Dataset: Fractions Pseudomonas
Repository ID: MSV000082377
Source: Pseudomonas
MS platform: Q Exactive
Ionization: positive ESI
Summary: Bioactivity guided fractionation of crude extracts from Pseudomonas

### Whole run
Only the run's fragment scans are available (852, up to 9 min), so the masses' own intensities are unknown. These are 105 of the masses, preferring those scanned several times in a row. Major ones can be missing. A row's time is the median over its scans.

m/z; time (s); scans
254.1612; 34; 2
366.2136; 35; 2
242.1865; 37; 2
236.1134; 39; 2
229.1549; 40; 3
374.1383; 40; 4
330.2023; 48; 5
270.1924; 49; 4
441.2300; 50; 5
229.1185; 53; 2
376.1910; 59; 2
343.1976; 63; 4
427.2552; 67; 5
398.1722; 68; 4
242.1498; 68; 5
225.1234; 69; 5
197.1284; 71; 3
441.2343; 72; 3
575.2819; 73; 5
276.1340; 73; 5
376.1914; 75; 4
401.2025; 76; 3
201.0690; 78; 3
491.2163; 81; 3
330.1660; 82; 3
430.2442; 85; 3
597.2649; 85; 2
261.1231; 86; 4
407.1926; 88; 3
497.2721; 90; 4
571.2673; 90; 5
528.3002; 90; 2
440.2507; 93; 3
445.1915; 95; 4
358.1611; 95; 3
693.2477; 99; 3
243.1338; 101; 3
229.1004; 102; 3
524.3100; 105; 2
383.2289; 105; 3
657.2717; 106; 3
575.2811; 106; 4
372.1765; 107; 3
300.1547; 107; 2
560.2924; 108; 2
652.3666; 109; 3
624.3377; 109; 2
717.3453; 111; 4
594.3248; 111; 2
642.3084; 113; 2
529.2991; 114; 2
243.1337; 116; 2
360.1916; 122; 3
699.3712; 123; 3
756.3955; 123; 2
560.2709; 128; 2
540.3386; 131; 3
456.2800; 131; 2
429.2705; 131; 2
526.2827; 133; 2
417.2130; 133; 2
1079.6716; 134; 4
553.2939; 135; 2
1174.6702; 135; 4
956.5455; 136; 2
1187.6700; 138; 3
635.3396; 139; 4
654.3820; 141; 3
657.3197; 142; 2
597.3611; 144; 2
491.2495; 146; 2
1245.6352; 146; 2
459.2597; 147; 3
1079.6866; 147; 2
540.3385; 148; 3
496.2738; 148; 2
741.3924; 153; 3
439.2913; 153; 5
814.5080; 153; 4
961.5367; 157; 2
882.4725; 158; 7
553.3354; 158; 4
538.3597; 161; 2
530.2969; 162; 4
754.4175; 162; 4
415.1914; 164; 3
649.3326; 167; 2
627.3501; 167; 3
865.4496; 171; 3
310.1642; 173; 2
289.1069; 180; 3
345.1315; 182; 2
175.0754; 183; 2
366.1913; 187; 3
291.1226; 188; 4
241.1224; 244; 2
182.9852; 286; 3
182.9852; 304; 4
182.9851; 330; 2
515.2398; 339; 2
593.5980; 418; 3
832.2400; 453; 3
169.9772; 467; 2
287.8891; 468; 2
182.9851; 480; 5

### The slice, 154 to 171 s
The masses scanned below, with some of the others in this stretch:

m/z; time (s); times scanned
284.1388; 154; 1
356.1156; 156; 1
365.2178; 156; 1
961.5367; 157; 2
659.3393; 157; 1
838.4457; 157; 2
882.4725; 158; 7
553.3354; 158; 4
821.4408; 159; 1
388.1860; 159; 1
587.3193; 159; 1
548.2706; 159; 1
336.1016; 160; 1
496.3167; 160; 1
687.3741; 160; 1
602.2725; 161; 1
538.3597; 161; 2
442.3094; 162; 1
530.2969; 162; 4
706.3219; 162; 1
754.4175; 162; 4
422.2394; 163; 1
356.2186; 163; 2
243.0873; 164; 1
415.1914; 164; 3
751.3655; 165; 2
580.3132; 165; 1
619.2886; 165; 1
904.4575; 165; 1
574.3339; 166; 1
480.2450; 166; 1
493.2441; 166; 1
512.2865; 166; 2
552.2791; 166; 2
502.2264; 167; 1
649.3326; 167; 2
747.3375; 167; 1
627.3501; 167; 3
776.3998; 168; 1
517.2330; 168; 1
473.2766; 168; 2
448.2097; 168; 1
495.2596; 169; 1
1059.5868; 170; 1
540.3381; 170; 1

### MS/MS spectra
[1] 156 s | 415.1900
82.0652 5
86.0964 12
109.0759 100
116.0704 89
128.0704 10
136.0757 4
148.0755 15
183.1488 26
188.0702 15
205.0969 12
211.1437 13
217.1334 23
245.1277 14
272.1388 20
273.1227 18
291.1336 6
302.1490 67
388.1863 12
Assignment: Small ions: 128.0704 C6H10NO2+, 116.0704 C5H10NO2+, 109.0759 C6H9N2+, 86.0964 C5H12N+. No confident formula. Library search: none.

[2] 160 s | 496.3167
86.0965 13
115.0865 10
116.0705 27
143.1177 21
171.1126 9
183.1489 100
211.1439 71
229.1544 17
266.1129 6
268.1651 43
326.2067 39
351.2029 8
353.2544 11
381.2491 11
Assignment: Small ions: 143.1177 C7H15N2O+, 116.0705 C5H10NO2+, 115.0865 C5H11N2O+, 86.0965 C5H12N+. Candidate ion formulas, none certain: C29H42N3O4+, score 0.30. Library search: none.

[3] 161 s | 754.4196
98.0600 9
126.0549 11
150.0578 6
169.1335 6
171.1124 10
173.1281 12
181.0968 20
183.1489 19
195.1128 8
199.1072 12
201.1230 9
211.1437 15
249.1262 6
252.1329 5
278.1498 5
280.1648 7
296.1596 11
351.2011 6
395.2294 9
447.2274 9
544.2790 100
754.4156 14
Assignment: Likely formula C35H59N7O9S ([M+H]+, ion C35H60N7O9S+). Estimated probability 0.79.
Possible structures for C35H59N7O9S [M+H]+ (probability):
- CCC(C)C(NC(=O)C1CCCN1)C(=O)N1CCCC1C(=O)N1CCCC1C(=O)NC(C(=O)NC(C(=O)NC(CCSC)C(=O)O)C(C)C)C(C)O (in silico): 0.11
- other: 0.89
Peak assignments:
- 98.0600 = C5H8NO+
- 126.0549 = C6H8NO2+
- 150.0578 = C5H12NO2S+
- 169.1335 = C9H17N2O+
- 171.1124 = C8H15N2O2+
- 173.1281 = C8H17N2O2+
- 181.0968 = C9H13N2O2+
- 183.1489 = C10H19N2O+
- 195.1128 = C10H15N2O2+
- 199.1072 = C9H15N2O3+
- 201.1230 = C9H17N2O3+
- 211.1437 = C11H19N2O2+
- 252.1329 = C12H18N3O3+
- 278.1498 = C14H20N3O3+
- 280.1648 = C14H22N3O3+
- 296.1596 = C14H22N3O4+
- 395.2294 = C19H31N4O5+
- 447.2274 = C19H35N4O6S+
- 754.4156 = C35H60N7O9S+ (precursor)

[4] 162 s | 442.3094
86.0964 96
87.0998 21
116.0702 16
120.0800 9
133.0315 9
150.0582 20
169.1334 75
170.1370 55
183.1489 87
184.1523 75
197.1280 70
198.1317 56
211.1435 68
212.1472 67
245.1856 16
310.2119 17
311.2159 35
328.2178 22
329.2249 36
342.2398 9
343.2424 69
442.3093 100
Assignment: Small ions: 169.1334 C9H17N2O+, 120.0800 C8H10N+, 116.0702 C5H10NO2+, 86.0964 C5H12N+. Often a marker: 86.0964 (leucine or isoleucine immonium); isomers are possible. No confident formula. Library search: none.

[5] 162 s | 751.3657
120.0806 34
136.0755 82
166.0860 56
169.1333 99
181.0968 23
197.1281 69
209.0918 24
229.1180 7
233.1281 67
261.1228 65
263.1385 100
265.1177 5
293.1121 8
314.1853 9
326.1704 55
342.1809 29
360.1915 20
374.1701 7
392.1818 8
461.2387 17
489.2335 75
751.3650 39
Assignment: Likely CC(C)C(NC(=O)C1CCCN1C(=O)C(N)Cc1ccc(O)cc1)C(=O)NC(CCC(=O)O)C(=O)N1CCCC1C(=O)NC(Cc1ccccc1)C(=O)O or a close isomer (C38H50N6O10, [M+H]+). Estimated probability 0.79.
Peak assignments:
- 120.0806 = C8H10N+
- 136.0755 = C8H10NO+
- 166.0860 = C9H12NO2+
- 169.1333 = C9H17N2O+
- 181.0968 = C9H13N2O2+
- 197.1281 = C10H17N2O2+
- 209.0918 = C10H13N2O3+
- 229.1180 = C10H17N2O4+
- 233.1281 = C13H17N2O2+
- 261.1228 = C14H17N2O3+
- 263.1385 = C14H19N2O3+
- 265.1177 = C13H17N2O4+
- 293.1121 = C14H17N2O5+
- 314.1853 = C18H24N3O2+
- 326.1704 = C15H24N3O5+
- 342.1809 = C19H24N3O3+
- 360.1915 = C19H26N3O4+
- 374.1701 = C19H24N3O5+
- 392.1818 = C19H26N3O6+
- 489.2335 = C24H33N4O7+
- 751.3650 = C38H51N6O10+ (precursor)

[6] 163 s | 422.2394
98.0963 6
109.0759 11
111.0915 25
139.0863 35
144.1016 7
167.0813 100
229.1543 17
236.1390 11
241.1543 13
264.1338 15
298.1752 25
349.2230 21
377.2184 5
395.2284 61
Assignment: Tentative composition C20H32N5O5+. Estimated probability 0.59.
Peak assignments:
- 98.0963 = C6H12N+
- 109.0759 = C6H9N2+
- 111.0915 = C6H11N2+
- 139.0863 = C7H11N2O+
- 144.1016 = C7H14NO2+
- 167.0813 = C8H11N2O2+
- 229.1543 = C11H21N2O3+ (C9H11N3O2 lost)
- 236.1390 = C12H18N3O2+ (C8H14N2O3 lost)
- 241.1543 = C12H21N2O3+ (C8H11N3O2 lost)
- 264.1338 = C13H18N3O3+ (C7H14N2O2 lost)
- 298.1752 = C14H24N3O4+ (C6H8N2O lost)
- 349.2230 = C18H29N4O3+ (C2H3NO2 lost)
- 377.2184 = C19H29N4O4+ (CH3NO lost)
- 395.2284 = C19H31N4O5+ (HCN lost)

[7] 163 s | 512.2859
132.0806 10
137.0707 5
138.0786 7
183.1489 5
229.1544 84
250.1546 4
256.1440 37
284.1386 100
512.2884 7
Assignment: Tentative composition C27H38N5O5+. Estimated probability 0.71.
Peak assignments:
- 132.0806 = C9H10N+
- 137.0707 = C7H9N2O+
- 183.1489 = C10H19N2O+
- 229.1544 = C11H21N2O3+
- 250.1546 = C13H20N3O2+
- 256.1440 = C15H18N3O+
- 284.1386 = C16H18N3O2+
- 512.2884 = C27H38N5O5+ (precursor)

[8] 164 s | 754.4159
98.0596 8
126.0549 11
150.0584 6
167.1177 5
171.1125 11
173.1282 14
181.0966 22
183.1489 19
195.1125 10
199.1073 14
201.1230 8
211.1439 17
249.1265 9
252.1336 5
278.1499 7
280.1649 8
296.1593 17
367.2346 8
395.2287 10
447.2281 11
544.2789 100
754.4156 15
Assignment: Likely formula C35H59N7O9S ([M+H]+, ion C35H60N7O9S+). Estimated probability 0.79.
Possible structures for C35H59N7O9S [M+H]+ (probability):
- CCC(C)C(NC(=O)C1CCCN1)C(=O)N1CCCC1C(=O)N1CCCC1C(=O)NC(C(=O)NC(C(=O)NC(CCSC)C(=O)O)C(C)C)C(C)O (in silico): 0.11
- other: 0.89
Peak assignments:
- 98.0596 = C5H8NO+
- 126.0549 = C6H8NO2+
- 150.0584 = C5H12NO2S+
- 167.1177 = C9H15N2O+
- 171.1125 = C8H15N2O2+
- 173.1282 = C8H17N2O2+
- 181.0966 = C9H13N2O2+
- 183.1489 = C10H19N2O+
- 195.1125 = C10H15N2O2+
- 199.1073 = C9H15N2O3+
- 201.1230 = C9H17N2O3+
- 211.1439 = C11H19N2O2+
- 252.1336 = C12H18N3O3+
- 278.1499 = C14H20N3O3+
- 280.1649 = C14H22N3O3+
- 296.1593 = C14H22N3O4+
- 367.2346 = C18H31N4O4+
- 754.4156 = C35H60N7O9S+ (precursor)

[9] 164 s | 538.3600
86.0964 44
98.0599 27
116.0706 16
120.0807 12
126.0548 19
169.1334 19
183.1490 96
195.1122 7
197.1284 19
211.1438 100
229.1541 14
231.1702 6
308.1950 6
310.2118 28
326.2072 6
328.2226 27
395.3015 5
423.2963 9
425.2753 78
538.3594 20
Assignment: Likely formula C27H47N5O6 ([M+H]+, ion C27H48N5O6+). A better scan would help confirm this. Estimated probability 0.83.
Peak assignments:
- 86.0964 = C5H12N+
- 98.0599 = C5H8NO+
- 116.0706 = C5H10NO2+
- 120.0807 = C8H10N+
- 126.0548 = C6H8NO2+
- 169.1334 = C9H17N2O+
- 183.1490 = C10H19N2O+
- 195.1122 = C10H15N2O2+
- 197.1284 = C10H17N2O2+
- 211.1438 = C11H19N2O2+
- 229.1541 = C11H21N2O3+
- 231.1702 = C11H23N2O3+
- 308.1950 = C16H26N3O3+
- 310.2118 = C16H28N3O3+
- 326.2072 = C16H28N3O4+
- 328.2226 = C16H30N3O4+
- 395.3015 = C21H39N4O3+ (C6H9NO3 lost)
- 423.2963 = C22H39N4O4+ (C5H9NO2 lost)
- 425.2753 = C21H37N4O5+ (C6H11NO lost)
- 538.3594 = C27H48N5O6+ (precursor)

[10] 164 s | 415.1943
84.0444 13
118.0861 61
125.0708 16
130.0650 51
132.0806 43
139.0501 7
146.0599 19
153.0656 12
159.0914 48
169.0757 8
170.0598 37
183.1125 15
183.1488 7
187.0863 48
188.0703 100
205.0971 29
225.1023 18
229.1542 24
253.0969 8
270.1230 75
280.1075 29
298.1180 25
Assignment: Small ions: 159.0914 C10H11N2+, 153.0656 C7H9N2O2+, 139.0501 C6H7N2O2+, 132.0806 C9H10N+, 130.0650 C9H8N+, 125.0708 C6H9N2O+, 118.0861 C5H12NO2+, 84.0444 C4H6NO+. Often a marker: 159.0914 (tryptophan immonium), 130.0650 (indole methylene); isomers are possible. No confident formula. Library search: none.

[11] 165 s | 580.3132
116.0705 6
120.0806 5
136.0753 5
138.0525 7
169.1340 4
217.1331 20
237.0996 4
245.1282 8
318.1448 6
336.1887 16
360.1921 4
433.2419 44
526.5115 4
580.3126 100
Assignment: Small ions: 169.1340 C9H17N2O+, 120.0806 C8H10N+, 116.0705 C5H10NO2+. No confident formula. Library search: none.

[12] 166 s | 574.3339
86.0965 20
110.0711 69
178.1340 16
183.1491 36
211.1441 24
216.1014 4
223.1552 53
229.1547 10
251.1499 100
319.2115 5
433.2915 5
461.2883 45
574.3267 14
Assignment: Small ions: 110.0711 C5H8N3+, 86.0965 C5H12N+. Often a marker: 110.0711 (histidine immonium), 86.0965 (leucine or isoleucine immonium); isomers are possible. No confident formula. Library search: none.

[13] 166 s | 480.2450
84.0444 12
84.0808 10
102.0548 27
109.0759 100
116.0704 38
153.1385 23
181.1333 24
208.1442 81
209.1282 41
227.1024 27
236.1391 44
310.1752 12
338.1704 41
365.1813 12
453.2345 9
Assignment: Small ions: 153.1385 C9H17N2+, 116.0704 C5H10NO2+, 109.0759 C6H9N2+, 102.0548 C4H8NO2+, 84.0808 C5H10N+, 84.0444 C4H6NO+. Candidate ion formulas, none certain: C22H34N5O7+, score 0.10. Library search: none.

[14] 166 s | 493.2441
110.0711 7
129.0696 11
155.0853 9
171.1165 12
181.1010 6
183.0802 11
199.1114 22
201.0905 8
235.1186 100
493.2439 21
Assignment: Tentative composition C27H33N4O5+. Estimated probability 0.51.
Peak assignments:
- 110.0711 = C5H8N3+
- 129.0696 = C10H9+
- 155.0853 = C12H11+
- 171.1165 = C13H15+
- 181.1010 = C14H13+
- 183.0802 = C13H11O+
- 199.1114 = C14H15O+
- 201.0905 = C13H13O2+
- 235.1186 = C11H15N4O2+
- 493.2439 = C27H33N4O5+ (precursor)

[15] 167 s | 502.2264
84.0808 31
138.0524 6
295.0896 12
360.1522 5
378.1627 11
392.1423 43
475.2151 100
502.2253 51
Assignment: Losses from the precursor: HCN to 475.2151. Small ions: 84.0808 C5H10N+. Often a marker: 84.0808 (lysine or pipecolate immonium); isomers are possible. No confident formula. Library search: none.

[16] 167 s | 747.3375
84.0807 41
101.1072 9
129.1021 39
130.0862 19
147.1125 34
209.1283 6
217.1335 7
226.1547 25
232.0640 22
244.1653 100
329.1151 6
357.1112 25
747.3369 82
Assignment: Small ions: 147.1125 C6H15N2O2+, 130.0862 C6H12NO2+, 129.1021 C6H13N2O+, 101.1072 C5H13N2+, 84.0807 C5H10N+. Often a marker: 84.0807 (lysine or pipecolate immonium); isomers are possible. No confident formula. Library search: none.

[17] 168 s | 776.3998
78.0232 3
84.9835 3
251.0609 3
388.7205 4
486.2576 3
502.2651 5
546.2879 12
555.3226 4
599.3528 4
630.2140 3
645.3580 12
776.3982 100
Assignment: Likely formula C35H59N7O9S ([M+Na]+, ion C35H59N7NaO9S+). Another ion of the same compound would help confirm this. Estimated probability 0.73.

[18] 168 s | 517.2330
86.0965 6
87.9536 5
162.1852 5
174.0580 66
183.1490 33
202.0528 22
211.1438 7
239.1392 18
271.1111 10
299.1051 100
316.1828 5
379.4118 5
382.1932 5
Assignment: Tentative composition C30H33N2O6+. Estimated probability 0.59.
Possible structures for C30H32N2O6 [M+H]+ (probability):
- COc1cc(C=C(C#N)C(=O)NCc2ccco2)ccc1OC(=O)CCCOc1ccc(C(C)C)c(C)c1: 0.18
- COc1cc(C=C(C#N)C(=O)NCc2ccco2)ccc1OC(=O)CCCOc1ccc(C(C)(C)C)cc1: 0.10
- other: 0.72
Peak assignments:
- 86.0965 = C5H12N+
- 183.1490 = C10H19N2O+
- 211.1438 = C11H19N2O2+
- 239.1392 = C12H19N2O3+
- 271.1111 = C20H15O+
- 299.1051 = C21H15O2+

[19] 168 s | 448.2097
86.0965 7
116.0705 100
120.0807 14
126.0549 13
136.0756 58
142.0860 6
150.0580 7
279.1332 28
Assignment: Small ions: 136.0756 C8H10NO+, 126.0549 C6H8NO2+, 120.0807 C8H10N+, 116.0705 C5H10NO2+, 86.0965 C5H12N+. Often a marker: 136.0756 (tyrosine immonium); isomers are possible. No confident formula. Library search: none.

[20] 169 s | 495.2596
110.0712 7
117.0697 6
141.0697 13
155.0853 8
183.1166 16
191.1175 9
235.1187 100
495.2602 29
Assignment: Tentative composition C27H35N4O5+. Another ion of the same compound would help confirm this. Estimated probability 0.69.
Peak assignments:
- 110.0712 = C5H8N3+
- 117.0697 = C9H9+
- 141.0697 = C11H9+
- 155.0853 = C12H11+
- 183.1166 = C14H15+
- 191.1175 = C11H15N2O+
- 235.1187 = C11H15N4O2+
- 495.2602 = C27H35N4O5+ (precursor)

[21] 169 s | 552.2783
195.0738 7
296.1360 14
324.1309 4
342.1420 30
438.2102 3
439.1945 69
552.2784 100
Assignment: [M+Na]+ of C27H39N5O6; a weak lead is CC(C)CC(NC(=O)C1CCCN1C(=O)C(Cc1ccccc1)NC(=O)C1CCCN1C(=O)CN)C(=O)O or something close to it. Estimated probability 0.52.
Peak assignments:
- 195.0738 = C7H12N2NaO3+
- 438.2102 = C21H29N5NaO4+ (C6H10O2 lost)
- 439.1945 = C21H28N4NaO5+ (C6H11NO lost)
- 552.2784 = C27H39N5NaO6+ (precursor)

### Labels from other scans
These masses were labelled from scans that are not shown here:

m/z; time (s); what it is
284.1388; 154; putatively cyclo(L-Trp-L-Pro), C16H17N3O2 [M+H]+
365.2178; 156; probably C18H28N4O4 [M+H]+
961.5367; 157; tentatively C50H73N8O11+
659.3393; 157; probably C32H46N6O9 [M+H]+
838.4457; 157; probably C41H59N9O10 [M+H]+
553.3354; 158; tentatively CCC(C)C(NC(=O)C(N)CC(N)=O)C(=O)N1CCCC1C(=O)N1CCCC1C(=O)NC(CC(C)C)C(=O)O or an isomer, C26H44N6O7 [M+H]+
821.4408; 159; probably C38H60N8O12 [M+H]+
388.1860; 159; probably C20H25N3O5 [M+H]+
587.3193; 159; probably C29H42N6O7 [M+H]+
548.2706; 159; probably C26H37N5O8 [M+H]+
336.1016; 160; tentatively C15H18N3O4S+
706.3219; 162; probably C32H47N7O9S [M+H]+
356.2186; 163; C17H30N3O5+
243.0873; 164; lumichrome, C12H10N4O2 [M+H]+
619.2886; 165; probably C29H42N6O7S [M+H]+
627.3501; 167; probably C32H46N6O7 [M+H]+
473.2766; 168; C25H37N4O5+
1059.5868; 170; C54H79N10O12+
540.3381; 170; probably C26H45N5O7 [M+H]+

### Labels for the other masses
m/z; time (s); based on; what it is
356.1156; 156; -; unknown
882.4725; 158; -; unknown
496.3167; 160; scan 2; unknown
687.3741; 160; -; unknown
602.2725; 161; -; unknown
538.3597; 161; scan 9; probably C27H47N5O6 [M+H]+
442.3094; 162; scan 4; unknown
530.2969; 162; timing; probably [M+H]+ of the molecule that gives 552.2791 (C27H39N5O6)
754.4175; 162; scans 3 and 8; probably C35H59N7O9S [M+H]+
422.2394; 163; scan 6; tentatively C20H32N5O5+
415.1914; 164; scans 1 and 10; unknown
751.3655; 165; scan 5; likely CC(C)C(NC(=O)C1CCCN1C(=O)C(N)Cc1ccc(O)cc1)C(=O)NC(CCC(=O)O)C(=O)N1CCCC1C(=O)NC(Cc1ccccc1)C(=O)O or an isomer, C38H50N6O10 [M+H]+
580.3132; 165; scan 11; unknown
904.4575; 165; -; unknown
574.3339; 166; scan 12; unknown
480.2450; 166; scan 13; unknown
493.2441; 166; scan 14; tentatively C27H33N4O5+
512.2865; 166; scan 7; tentatively C27H38N5O5+
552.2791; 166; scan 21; tentatively CC(C)CC(NC(=O)C1CCCN1C(=O)C(Cc1ccccc1)NC(=O)C1CCCN1C(=O)CN)C(=O)O or an isomer, C27H39N5O6 [M+Na]+
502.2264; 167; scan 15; unknown
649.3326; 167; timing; probably [M+Na]+ of the molecule that gives 627.3501 (C32H46N6O7)
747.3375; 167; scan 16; unknown
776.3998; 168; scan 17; probably C35H59N7O9S [M+Na]+
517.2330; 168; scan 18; tentatively C30H33N2O6+
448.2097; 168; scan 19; unknown
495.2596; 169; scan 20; tentatively C27H35N4O5+

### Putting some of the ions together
- At 166 s, 2 masses probably come from one molecule, tentatively CC(C)CC(NC(=O)C1CCCN1C(=O)C(Cc1ccccc1)NC(=O)C1CCCN1C(=O)CN)C(=O)O or an isomer (C27H39N5O6): 552.2791 [M+Na]+ and 530.2969 [M+H]+.
- At 167 s, 2 masses probably come from one molecule, C32H46N6O7: 627.3501 [M+H]+ and 649.3326 [M+Na]+.